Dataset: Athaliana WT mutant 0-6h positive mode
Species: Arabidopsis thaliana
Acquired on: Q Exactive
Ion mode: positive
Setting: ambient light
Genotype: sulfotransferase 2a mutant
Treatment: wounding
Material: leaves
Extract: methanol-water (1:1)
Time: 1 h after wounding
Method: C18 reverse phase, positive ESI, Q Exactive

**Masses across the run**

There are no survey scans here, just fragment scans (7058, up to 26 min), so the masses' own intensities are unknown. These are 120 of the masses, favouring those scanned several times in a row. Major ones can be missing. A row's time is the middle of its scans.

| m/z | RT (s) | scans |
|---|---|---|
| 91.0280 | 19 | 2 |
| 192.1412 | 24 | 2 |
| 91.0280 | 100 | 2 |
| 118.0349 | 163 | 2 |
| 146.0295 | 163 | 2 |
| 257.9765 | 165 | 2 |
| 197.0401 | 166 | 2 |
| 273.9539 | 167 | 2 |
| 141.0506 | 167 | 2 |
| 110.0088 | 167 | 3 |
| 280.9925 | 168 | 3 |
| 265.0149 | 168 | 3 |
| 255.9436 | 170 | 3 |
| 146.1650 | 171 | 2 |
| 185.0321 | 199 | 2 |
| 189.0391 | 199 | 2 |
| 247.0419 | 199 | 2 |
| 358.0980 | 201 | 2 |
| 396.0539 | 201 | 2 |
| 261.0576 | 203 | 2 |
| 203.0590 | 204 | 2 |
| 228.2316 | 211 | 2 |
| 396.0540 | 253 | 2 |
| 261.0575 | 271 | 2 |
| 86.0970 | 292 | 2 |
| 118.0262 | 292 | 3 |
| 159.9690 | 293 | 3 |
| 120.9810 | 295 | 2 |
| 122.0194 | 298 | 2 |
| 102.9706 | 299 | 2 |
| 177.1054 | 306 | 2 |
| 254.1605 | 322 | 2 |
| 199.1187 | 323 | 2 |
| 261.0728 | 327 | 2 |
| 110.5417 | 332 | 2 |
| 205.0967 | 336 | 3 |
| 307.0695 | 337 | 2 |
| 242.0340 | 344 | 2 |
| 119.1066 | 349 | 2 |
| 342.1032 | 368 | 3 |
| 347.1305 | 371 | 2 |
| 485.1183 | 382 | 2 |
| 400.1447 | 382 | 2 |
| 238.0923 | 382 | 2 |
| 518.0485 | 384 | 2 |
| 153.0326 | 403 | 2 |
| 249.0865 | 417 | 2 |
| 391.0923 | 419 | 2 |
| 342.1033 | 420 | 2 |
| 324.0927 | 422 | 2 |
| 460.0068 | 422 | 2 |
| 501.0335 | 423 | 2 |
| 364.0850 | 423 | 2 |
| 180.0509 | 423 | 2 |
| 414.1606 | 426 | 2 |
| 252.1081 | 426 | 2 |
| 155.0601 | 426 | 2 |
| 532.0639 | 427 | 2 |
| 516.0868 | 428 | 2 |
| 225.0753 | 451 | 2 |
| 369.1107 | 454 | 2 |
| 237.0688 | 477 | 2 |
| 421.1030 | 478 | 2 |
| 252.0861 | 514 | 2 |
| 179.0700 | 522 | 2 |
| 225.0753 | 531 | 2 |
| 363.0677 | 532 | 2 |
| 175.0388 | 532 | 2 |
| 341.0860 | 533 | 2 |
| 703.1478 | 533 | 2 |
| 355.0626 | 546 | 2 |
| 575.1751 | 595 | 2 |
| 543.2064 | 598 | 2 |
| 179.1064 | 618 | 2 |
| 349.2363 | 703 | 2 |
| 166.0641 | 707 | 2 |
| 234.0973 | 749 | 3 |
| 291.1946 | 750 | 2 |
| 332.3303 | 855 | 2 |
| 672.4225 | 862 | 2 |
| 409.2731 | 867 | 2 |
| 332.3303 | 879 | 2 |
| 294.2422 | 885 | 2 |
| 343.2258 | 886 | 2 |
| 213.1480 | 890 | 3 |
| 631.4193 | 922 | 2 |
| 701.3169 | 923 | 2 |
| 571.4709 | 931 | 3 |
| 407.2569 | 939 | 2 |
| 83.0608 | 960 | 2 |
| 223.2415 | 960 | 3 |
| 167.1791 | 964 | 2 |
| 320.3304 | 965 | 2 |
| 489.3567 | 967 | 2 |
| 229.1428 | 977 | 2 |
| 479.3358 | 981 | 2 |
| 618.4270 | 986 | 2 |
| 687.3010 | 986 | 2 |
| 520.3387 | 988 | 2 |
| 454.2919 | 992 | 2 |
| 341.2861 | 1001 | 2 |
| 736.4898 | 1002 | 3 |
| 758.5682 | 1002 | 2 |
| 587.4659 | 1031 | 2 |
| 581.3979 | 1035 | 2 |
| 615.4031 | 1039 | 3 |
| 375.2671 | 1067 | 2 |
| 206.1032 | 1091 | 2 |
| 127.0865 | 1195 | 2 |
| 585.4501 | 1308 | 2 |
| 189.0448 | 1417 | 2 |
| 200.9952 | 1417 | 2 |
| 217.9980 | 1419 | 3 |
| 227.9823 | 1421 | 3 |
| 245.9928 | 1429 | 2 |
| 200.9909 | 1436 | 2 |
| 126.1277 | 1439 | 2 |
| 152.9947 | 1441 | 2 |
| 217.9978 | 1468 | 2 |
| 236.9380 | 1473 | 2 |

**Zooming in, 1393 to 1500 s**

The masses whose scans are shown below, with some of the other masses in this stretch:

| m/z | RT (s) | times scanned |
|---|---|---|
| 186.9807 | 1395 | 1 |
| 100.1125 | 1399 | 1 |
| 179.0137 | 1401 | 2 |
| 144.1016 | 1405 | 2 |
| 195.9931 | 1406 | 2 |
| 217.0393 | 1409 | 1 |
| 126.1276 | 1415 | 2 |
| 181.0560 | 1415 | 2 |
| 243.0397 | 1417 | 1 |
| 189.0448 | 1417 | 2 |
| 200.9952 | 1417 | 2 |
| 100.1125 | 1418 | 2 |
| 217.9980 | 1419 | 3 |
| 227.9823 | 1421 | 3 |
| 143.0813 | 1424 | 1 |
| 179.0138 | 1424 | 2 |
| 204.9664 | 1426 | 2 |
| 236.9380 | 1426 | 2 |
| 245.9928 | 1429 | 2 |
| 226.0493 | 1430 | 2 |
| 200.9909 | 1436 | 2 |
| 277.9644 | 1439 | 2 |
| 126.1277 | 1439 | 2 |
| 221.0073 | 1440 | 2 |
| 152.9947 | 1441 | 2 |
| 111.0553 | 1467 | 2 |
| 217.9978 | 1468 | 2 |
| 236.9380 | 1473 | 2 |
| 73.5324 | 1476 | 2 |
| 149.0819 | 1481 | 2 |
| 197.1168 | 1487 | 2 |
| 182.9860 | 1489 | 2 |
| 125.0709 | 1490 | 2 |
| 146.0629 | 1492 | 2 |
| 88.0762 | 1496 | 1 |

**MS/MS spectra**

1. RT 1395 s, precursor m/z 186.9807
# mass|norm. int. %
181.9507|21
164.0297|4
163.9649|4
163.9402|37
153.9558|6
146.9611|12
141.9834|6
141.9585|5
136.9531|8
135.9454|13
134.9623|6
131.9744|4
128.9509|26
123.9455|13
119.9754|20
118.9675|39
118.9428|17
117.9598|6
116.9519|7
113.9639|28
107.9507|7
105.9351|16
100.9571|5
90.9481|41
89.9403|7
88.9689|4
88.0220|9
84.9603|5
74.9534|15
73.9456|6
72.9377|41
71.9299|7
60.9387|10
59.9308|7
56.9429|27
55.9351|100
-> Reads as inorganic or metal-containing ion. (p = 0.80)

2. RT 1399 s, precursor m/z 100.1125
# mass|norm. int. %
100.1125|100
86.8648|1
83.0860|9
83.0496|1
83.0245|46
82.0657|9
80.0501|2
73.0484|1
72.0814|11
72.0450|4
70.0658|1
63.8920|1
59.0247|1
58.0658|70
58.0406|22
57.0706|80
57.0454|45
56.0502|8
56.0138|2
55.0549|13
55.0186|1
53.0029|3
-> C6H14N+; most likely C6H13N as [M+H]+. No structure assigned. (p = 0.91).
Peaks:
- 55.0549 C4H7+ (C2H7N lost)
- 56.0502 C3H6N+ (C3H8 lost)
- 57.0706 C4H9+ (C2H5N lost)
- 58.0658 C3H8N+ (C3H6 lost)
- 72.0814 C4H10N+ (C2H4 lost)
- 83.0860 C6H11+ (NH3 lost)
- 100.1125 C6H14N+ precursor

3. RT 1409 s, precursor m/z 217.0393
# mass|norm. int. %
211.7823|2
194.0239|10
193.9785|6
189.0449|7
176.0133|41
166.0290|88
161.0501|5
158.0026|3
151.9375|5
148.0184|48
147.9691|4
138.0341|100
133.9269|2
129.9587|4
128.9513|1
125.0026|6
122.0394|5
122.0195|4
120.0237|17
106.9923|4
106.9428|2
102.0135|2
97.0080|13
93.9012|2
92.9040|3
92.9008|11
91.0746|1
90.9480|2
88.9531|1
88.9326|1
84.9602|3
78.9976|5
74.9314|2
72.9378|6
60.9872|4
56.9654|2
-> Formula candidates: C6H9N4O3S+, score 0.16.

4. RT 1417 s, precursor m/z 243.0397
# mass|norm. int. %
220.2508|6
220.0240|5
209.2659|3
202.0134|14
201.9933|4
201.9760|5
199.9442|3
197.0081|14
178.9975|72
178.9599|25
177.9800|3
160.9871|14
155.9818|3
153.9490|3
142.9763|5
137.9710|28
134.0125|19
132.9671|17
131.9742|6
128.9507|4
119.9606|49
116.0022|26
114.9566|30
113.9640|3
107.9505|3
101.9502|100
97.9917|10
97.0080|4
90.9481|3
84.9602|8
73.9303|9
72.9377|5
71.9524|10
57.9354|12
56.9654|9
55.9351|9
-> Reads as inorganic or metal-containing ion. (p = 0.80)

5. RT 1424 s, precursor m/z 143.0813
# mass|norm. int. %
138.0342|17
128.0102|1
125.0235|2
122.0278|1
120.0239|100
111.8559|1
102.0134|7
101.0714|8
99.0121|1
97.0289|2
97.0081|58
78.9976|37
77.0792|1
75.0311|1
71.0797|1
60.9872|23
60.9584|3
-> Best ion formula, uncertain: C6H11N2O2+. Some main peaks are unassigned, so the spectrum may be mixed.

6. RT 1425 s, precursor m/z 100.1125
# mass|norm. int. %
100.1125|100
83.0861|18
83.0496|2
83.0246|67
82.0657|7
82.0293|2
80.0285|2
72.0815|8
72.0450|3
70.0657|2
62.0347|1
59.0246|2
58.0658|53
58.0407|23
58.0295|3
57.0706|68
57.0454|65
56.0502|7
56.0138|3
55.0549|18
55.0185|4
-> C6H14N+; most likely C6H13N as [M+H]+. No structure assigned. (p = 0.91).
Peaks:
- 55.0549 C4H7+ (C2H7N lost)
- 56.0502 C3H6N+ (C3H8 lost)
- 57.0706 C4H9+ (C2H5N lost)
- 58.0658 C3H8N+ (C3H6 lost)
- 72.0815 C4H10N+ (C2H4 lost)
- 83.0861 C6H11+ (NH3 lost)
- 100.1125 C6H14N+ precursor

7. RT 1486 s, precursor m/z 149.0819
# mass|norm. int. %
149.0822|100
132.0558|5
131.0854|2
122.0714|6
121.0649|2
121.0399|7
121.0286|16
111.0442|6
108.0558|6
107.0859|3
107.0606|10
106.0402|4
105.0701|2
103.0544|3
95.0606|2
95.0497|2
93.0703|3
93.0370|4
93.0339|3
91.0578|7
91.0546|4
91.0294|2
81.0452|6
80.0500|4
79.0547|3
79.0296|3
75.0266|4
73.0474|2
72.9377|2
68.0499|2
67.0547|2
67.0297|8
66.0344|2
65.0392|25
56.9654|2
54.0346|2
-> C7H9N4+; most likely C7H8N4 as [M+H]+. No structure assigned. (p = 0.95).
Possible structures for C7H8N4 [M+H]+ (probability):
- 2-amino-4,6-dimethylpyrimidine-5-carbonitrile, Cc1nc(N)nc(C)c1C#N, p=0.19
- (4,6-Dimethylpyrimidin-2-yl)cyanamide, Cc1cc(C)nc(NC#N)n1, p=0.04
- 2-(2-amino-6-methylpyrimidin-4-yl)acetonitrile, Cc1cc(CC#N)nc(N)n1, p=0.03
- other, p=0.74
Peaks:
- 54.0346 C3H4N+ (C4H5N3 lost)
- 65.0392 C5H5+ (C2H4N4 lost)
- 66.0344 C4H4N+ (C3H5N3 lost)
- 67.0297 C3H3N2+ (C4H6N2 lost)
- 67.0547 C5H7+ (C2H2N4 lost)
- 68.0499 C4H6N+ (C3H3N3 lost)
- 79.0296 C4H3N2+ (C3H6N2 lost)
- 80.0500 C5H6N+ (C2H3N3 lost)
- 81.0452 C4H5N2+ (C3H4N2 lost)
- 91.0294 C5H3N2+ (C2H6N2 lost)
- 95.0606 C5H7N2+ (C2H2N2 lost)
- 106.0402 C5H4N3+ (C2H5N lost)
- 107.0606 C6H7N2+ (CH2N2 lost)
- 108.0558 C5H6N3+ (C2H3N lost)
- 122.0714 C6H8N3+ (HCN lost)
- 132.0558 C7H6N3+ (NH3 lost)
- 149.0822 C7H9N4+ precursor

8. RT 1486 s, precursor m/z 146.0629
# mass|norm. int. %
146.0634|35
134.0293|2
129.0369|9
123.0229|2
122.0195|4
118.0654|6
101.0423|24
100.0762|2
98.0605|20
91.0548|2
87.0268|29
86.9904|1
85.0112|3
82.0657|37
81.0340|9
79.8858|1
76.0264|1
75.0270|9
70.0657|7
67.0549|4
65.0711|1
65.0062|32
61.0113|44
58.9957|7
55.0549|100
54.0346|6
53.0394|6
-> Composition C6H12NOS+; not identified further. (p = 1.00). Likely class: Sulfoxides.
Peaks:
- 53.0394 C4H5+ (C2H7NOS lost)
- 54.0346 C3H4N+ (C3H8OS lost)
- 55.0549 C4H7+ (C2H5NOS lost)
- 58.9957 C2H3S+ (C4H9NO lost)
- 61.0113 C2H5S+ (C4H7NO lost)
- 65.0062 CH5OS+ (C5H7N lost)
- 70.0657 C4H8N+ (C2H4OS lost)
- 75.0270 C3H7S+ (C3H5NO lost)
- 81.0340 C5H5O+
- 82.0657 C5H8N+ (CH4OS lost)
- 87.0268 C4H7S+ (C2H5NO lost)
- 98.0605 C5H8NO+ (CH4S lost)
- 101.0423 C5H9S+ (CH3NO lost)
- 129.0369 C6H9OS+ (NH3 lost)
- 146.0634 C6H12NOS+ precursor

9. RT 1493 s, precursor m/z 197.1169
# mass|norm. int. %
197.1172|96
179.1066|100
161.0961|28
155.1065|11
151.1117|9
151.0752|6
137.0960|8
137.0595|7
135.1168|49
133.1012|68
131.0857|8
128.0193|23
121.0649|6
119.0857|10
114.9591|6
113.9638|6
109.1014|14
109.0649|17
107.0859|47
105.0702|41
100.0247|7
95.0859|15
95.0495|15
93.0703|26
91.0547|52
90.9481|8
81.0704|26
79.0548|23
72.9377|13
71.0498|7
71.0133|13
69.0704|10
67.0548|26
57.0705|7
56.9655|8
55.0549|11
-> Formula C11H16O3, ion [M+H]+. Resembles Loliolide (CC1(C)CC(O)CC2(C)OC(=O)C=C12) but not peak for peak; possibly an isomer. Compound class: Organoheterocyclic compounds / Benzofurans.
Peaks:
- 79.0548 C6H7+
- 81.0704 C6H9+
- 91.0547 C7H7+
- 93.0703 C7H9+
- 95.0495 C6H7O+
- 95.0859 C7H11+
- 105.0702 C8H9+ (C3H8O3 lost)
- 107.0859 C8H11+ (C3H6O3 lost)
- 109.0649 C7H9O+ (C4H8O2 lost)
- 109.1014 C8H13+ (C3H4O3 lost)
- 119.0857 C9H11+ (C2H6O3 lost)
- 121.0649 C8H9O+ (C3H8O2 lost)
- 131.0857 C10H11+
- 133.1012 C10H13+ (CH2O2 + H2O lost)
- 135.1168 C10H15+ (CH2O3 lost)
- 137.0595 C8H9O2+ (C3H8O lost)
- 137.0960 C9H13O+ (C2H4O2 lost)
- 151.0752 C9H11O2+ (C2H6O lost)
- 151.1117 C10H15O+ (CH2O2 lost)
- 161.0961 C11H13O+ (2 H2O lost)
- 179.1066 C11H15O2+ (H2O lost)
- 197.1172 C11H17O3+ precursor

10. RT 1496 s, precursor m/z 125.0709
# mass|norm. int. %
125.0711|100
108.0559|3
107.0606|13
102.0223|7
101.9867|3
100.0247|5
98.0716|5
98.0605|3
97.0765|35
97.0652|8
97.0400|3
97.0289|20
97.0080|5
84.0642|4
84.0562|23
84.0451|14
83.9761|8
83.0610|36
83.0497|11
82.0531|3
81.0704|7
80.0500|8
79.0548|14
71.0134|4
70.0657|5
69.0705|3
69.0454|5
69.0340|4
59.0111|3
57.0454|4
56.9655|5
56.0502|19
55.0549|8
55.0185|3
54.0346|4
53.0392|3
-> Composition C6H9N2O+; not identified further. (p = 0.94).
Peaks:
- 53.0392 C4H5+ (C2H4N2O lost)
- 54.0346 C3H4N+ (C3H5NO lost)
- 55.0185 C3H3O+ (C3H6N2 lost)
- 55.0549 C4H7+ (C2H2N2O lost)
- 56.0502 C3H6N+ (C3H3NO lost)
- 57.0454 C2H5N2+ (C4H4O lost)
- 69.0340 C4H5O+ (C2H4N2 lost)
- 69.0454 C3H5N2+ (C3H4O lost)
- 69.0705 C5H9+ (CN2O lost)
- 70.0657 C4H8N+ (C2HNO lost)
- 80.0500 C5H6N+ (CH3NO lost)
- 83.0497 C5H7O+ (CH2N2 lost)
- 83.0610 C4H7N2+ (C2H2O lost)
- 84.0451 C4H6NO+ (C2H3N lost)
- 97.0400 C4H5N2O+ (C2H4 lost)
- 97.0765 C5H9N2+ (CO lost)
- 98.0605 C5H8NO+ (HCN lost)
- 107.0606 C6H7N2+ (H2O lost)
- 125.0711 C6H9N2O+ precursor

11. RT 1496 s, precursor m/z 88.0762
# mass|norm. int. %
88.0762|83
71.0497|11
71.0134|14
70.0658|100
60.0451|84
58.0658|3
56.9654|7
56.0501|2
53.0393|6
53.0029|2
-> C4H10NO+; most likely C4H9NO as [M+H]+. No structure assigned. (p = 0.91).
Possible structures for C4H9NO [M+H]+ (probability):
- N-ethylacetamide, CCNC(C)=O, p=0.26
- 3-methylazetidin-2-ol, CC1CNC1O, p=0.06
- 1-methylazetidin-2-ol, CN1CCC1O, p=0.06
- 2-methylazetidin-2-ol, CC1(O)CCN1, p=0.04
- other, p=0.58
Peaks:
- 53.0393 C4H5+ (H2O + NH3 lost)
- 60.0451 C2H6NO+ (C2H4 lost)
- 70.0658 C4H8N+ (H2O lost)
- 71.0497 C4H7O+ (NH3 lost)
- 88.0762 C4H10NO+ precursor

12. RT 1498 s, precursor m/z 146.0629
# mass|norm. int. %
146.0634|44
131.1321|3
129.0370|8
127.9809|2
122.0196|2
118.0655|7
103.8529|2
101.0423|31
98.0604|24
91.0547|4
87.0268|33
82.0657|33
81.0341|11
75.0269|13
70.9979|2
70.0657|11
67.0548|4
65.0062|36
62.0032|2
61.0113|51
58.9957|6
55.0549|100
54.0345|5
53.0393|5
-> Composition C6H12NOS+; not identified further. (p = 1.00). Likely class: Sulfoxides.
Peaks:
- 53.0393 C4H5+ (C2H7NOS lost)
- 54.0345 C3H4N+ (C3H8OS lost)
- 55.0549 C4H7+ (C2H5NOS lost)
- 58.9957 C2H3S+ (C4H9NO lost)
- 61.0113 C2H5S+ (C4H7NO lost)
- 65.0062 CH5OS+ (C5H7N lost)
- 70.0657 C4H8N+ (C2H4OS lost)
- 75.0269 C3H7S+ (C3H5NO lost)
- 81.0341 C5H5O+
- 82.0657 C5H8N+ (CH4OS lost)
- 87.0268 C4H7S+ (C2H5NO lost)
- 98.0604 C5H8NO+ (CH4S lost)
- 101.0423 C5H9S+ (CH3NO lost)
- 129.0370 C6H9OS+ (NH3 lost)
- 146.0634 C6H12NOS+ precursor

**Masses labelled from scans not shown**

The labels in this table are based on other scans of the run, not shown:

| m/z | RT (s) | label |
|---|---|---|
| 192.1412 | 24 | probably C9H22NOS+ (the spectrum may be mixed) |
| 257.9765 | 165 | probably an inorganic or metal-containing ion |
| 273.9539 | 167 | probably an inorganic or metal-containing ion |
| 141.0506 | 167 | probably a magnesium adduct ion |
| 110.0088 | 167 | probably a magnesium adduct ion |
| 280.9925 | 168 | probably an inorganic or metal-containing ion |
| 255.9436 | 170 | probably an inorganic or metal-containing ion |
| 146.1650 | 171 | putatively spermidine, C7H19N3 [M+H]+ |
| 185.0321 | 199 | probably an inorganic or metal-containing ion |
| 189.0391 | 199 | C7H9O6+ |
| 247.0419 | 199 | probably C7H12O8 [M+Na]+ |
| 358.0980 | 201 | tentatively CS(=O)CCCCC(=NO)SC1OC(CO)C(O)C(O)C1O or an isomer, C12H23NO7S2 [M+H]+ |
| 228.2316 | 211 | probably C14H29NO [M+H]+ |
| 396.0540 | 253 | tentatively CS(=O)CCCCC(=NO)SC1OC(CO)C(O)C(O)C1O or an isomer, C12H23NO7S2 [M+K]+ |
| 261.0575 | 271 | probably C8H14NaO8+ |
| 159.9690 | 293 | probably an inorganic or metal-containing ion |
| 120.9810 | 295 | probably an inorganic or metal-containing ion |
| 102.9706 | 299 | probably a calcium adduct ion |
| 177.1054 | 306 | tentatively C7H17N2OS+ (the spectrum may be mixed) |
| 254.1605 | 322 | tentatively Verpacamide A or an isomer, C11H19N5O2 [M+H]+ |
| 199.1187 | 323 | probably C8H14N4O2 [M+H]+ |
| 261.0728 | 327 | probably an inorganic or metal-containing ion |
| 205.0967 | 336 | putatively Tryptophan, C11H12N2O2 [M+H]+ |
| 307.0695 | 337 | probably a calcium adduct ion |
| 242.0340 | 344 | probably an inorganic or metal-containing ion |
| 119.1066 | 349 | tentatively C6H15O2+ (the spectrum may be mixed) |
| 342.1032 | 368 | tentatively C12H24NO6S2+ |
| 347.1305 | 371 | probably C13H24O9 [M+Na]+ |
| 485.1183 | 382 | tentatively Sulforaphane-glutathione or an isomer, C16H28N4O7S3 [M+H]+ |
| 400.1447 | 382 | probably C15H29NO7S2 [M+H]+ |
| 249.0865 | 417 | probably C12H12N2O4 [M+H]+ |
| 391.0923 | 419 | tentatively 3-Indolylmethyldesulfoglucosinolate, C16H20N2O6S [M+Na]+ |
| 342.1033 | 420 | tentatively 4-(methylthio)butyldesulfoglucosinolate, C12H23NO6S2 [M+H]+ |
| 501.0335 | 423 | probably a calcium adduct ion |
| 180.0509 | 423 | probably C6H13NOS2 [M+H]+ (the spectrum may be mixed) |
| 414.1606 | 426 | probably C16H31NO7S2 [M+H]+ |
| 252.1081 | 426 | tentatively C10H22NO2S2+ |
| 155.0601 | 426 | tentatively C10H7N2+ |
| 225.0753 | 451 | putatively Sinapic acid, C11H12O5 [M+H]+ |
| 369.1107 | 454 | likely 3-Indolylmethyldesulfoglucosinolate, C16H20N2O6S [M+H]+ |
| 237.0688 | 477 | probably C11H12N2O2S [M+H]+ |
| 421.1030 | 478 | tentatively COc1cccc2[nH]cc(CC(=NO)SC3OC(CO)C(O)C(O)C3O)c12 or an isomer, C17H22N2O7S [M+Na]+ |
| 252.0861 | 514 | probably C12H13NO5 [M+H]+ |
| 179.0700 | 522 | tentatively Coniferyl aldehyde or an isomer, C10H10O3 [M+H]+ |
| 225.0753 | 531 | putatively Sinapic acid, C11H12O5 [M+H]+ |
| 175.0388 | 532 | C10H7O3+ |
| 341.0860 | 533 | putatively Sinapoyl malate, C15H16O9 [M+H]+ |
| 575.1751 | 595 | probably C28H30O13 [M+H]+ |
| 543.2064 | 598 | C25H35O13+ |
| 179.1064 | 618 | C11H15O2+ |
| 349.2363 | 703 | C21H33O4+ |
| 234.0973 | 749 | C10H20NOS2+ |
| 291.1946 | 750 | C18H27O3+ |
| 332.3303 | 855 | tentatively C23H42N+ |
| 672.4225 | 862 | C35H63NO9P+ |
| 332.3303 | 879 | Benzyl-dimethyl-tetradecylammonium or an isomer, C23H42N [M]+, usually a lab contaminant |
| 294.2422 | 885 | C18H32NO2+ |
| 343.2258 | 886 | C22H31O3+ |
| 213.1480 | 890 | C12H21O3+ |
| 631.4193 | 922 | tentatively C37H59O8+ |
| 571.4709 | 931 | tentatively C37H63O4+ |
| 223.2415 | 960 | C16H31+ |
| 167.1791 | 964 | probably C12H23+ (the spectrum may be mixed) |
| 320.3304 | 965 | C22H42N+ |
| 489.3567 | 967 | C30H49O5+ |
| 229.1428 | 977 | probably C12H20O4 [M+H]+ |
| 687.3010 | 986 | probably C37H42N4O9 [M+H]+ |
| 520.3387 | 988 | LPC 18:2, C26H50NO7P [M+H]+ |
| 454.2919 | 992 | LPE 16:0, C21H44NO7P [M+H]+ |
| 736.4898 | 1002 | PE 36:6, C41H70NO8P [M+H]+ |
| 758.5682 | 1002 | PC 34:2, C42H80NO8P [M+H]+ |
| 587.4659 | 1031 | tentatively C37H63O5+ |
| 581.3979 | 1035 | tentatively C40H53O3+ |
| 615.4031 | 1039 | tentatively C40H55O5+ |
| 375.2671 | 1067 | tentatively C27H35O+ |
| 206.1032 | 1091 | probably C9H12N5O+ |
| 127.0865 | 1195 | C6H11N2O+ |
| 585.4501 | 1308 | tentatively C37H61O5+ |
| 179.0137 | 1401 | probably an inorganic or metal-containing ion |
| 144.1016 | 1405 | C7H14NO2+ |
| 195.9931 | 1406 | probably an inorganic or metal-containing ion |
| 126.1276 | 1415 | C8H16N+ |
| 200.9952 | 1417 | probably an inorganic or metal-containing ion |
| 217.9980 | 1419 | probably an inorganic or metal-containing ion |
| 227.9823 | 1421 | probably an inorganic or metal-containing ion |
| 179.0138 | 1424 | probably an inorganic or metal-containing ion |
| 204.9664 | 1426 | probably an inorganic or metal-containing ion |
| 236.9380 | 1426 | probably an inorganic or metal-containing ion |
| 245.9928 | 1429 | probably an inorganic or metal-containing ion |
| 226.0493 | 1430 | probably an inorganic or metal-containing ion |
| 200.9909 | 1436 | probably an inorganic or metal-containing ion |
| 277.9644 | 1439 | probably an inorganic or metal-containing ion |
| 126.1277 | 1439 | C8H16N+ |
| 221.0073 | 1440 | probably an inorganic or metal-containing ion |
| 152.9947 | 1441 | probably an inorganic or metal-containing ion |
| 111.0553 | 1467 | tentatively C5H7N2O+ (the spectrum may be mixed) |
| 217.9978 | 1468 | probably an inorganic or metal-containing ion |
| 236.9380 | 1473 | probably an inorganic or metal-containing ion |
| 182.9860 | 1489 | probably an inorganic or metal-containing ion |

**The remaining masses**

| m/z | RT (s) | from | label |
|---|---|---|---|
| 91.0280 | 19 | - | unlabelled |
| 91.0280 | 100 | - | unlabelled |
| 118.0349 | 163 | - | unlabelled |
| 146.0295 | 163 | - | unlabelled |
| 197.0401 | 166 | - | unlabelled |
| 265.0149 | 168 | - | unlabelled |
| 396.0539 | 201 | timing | probably [M+K]+ of the molecule that gives 358.0980 (tentatively CS(=O)CCCCC(=NO)SC1OC(CO)C(O)C(O)C1O or an isomer) |
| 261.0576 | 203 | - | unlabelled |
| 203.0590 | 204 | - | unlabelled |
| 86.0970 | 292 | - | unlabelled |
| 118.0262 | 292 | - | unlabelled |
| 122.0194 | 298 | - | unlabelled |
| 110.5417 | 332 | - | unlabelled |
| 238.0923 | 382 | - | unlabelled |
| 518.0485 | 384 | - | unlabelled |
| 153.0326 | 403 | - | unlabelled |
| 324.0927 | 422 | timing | probably [M+H-H2O]+ of the molecule that gives 342.1033 (tentatively 4-(methylthio)butyldesulfoglucosinolate) |
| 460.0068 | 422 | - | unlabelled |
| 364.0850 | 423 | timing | probably [M+Na]+ of the molecule that gives 342.1033 (tentatively 4-(methylthio)butyldesulfoglucosinolate) |
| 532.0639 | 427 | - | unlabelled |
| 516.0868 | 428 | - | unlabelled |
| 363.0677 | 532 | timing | probably [M+Na]+ of the molecule that gives 341.0860 (putatively Sinapoyl malate) |
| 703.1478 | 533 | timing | probably [2M+Na]+ of the molecule that gives 341.0860 (putatively Sinapoyl malate) |
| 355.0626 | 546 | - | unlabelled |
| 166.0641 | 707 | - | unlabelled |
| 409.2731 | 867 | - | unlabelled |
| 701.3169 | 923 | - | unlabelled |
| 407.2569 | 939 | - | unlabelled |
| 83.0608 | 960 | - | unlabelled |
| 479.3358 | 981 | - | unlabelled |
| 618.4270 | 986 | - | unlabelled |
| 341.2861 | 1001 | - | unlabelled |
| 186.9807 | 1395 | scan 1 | probably an inorganic or metal-containing ion |
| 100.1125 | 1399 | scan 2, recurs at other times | probably C6H13N [M+H]+ (perhaps background, or a peak's tail) |
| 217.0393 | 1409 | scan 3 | unlabelled |
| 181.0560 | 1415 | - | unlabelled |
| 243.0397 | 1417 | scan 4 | probably an inorganic or metal-containing ion |
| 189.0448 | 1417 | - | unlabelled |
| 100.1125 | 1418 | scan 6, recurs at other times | probably C6H13N [M+H]+ (perhaps background, or a peak's tail) |
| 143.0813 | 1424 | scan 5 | tentatively C6H11N2O2+ (the spectrum may be mixed) |
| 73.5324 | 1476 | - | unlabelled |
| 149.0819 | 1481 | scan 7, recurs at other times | probably C7H8N4 [M+H]+ (perhaps background, or a peak's tail) |
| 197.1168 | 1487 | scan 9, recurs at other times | tentatively Loliolide or an isomer, C11H16O3 [M+H]+ (perhaps background, or a peak's tail) |
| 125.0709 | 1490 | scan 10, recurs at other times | C6H9N2O+ (perhaps background, or a peak's tail) |
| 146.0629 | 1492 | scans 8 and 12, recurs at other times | C6H12NOS+ (perhaps background, or a peak's tail) |
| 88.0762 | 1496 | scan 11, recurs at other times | probably C4H9NO [M+H]+ (perhaps background, or a peak's tail) |

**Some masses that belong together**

- At 201 s, 2 masses probably come from one molecule, tentatively CS(=O)CCCCC(=NO)SC1OC(CO)C(O)C(O)C1O or an isomer (C12H23NO7S2): 358.0980 [M+H]+ and 396.0539 [M+K]+.
- At 420 s, 3 masses probably come from one molecule, tentatively 4-(methylthio)butyldesulfoglucosinolate (C12H23NO6S2): 342.1033 [M+H]+, 364.0850 [M+Na]+ and 324.0927 [M+H-H2O]+.
- At 533 s, 3 masses probably come from one molecule, putatively Sinapoyl malate (C15H16O9): 341.0860 [M+H]+, 363.0677 [M+Na]+ and 703.1478 [2M+Na]+.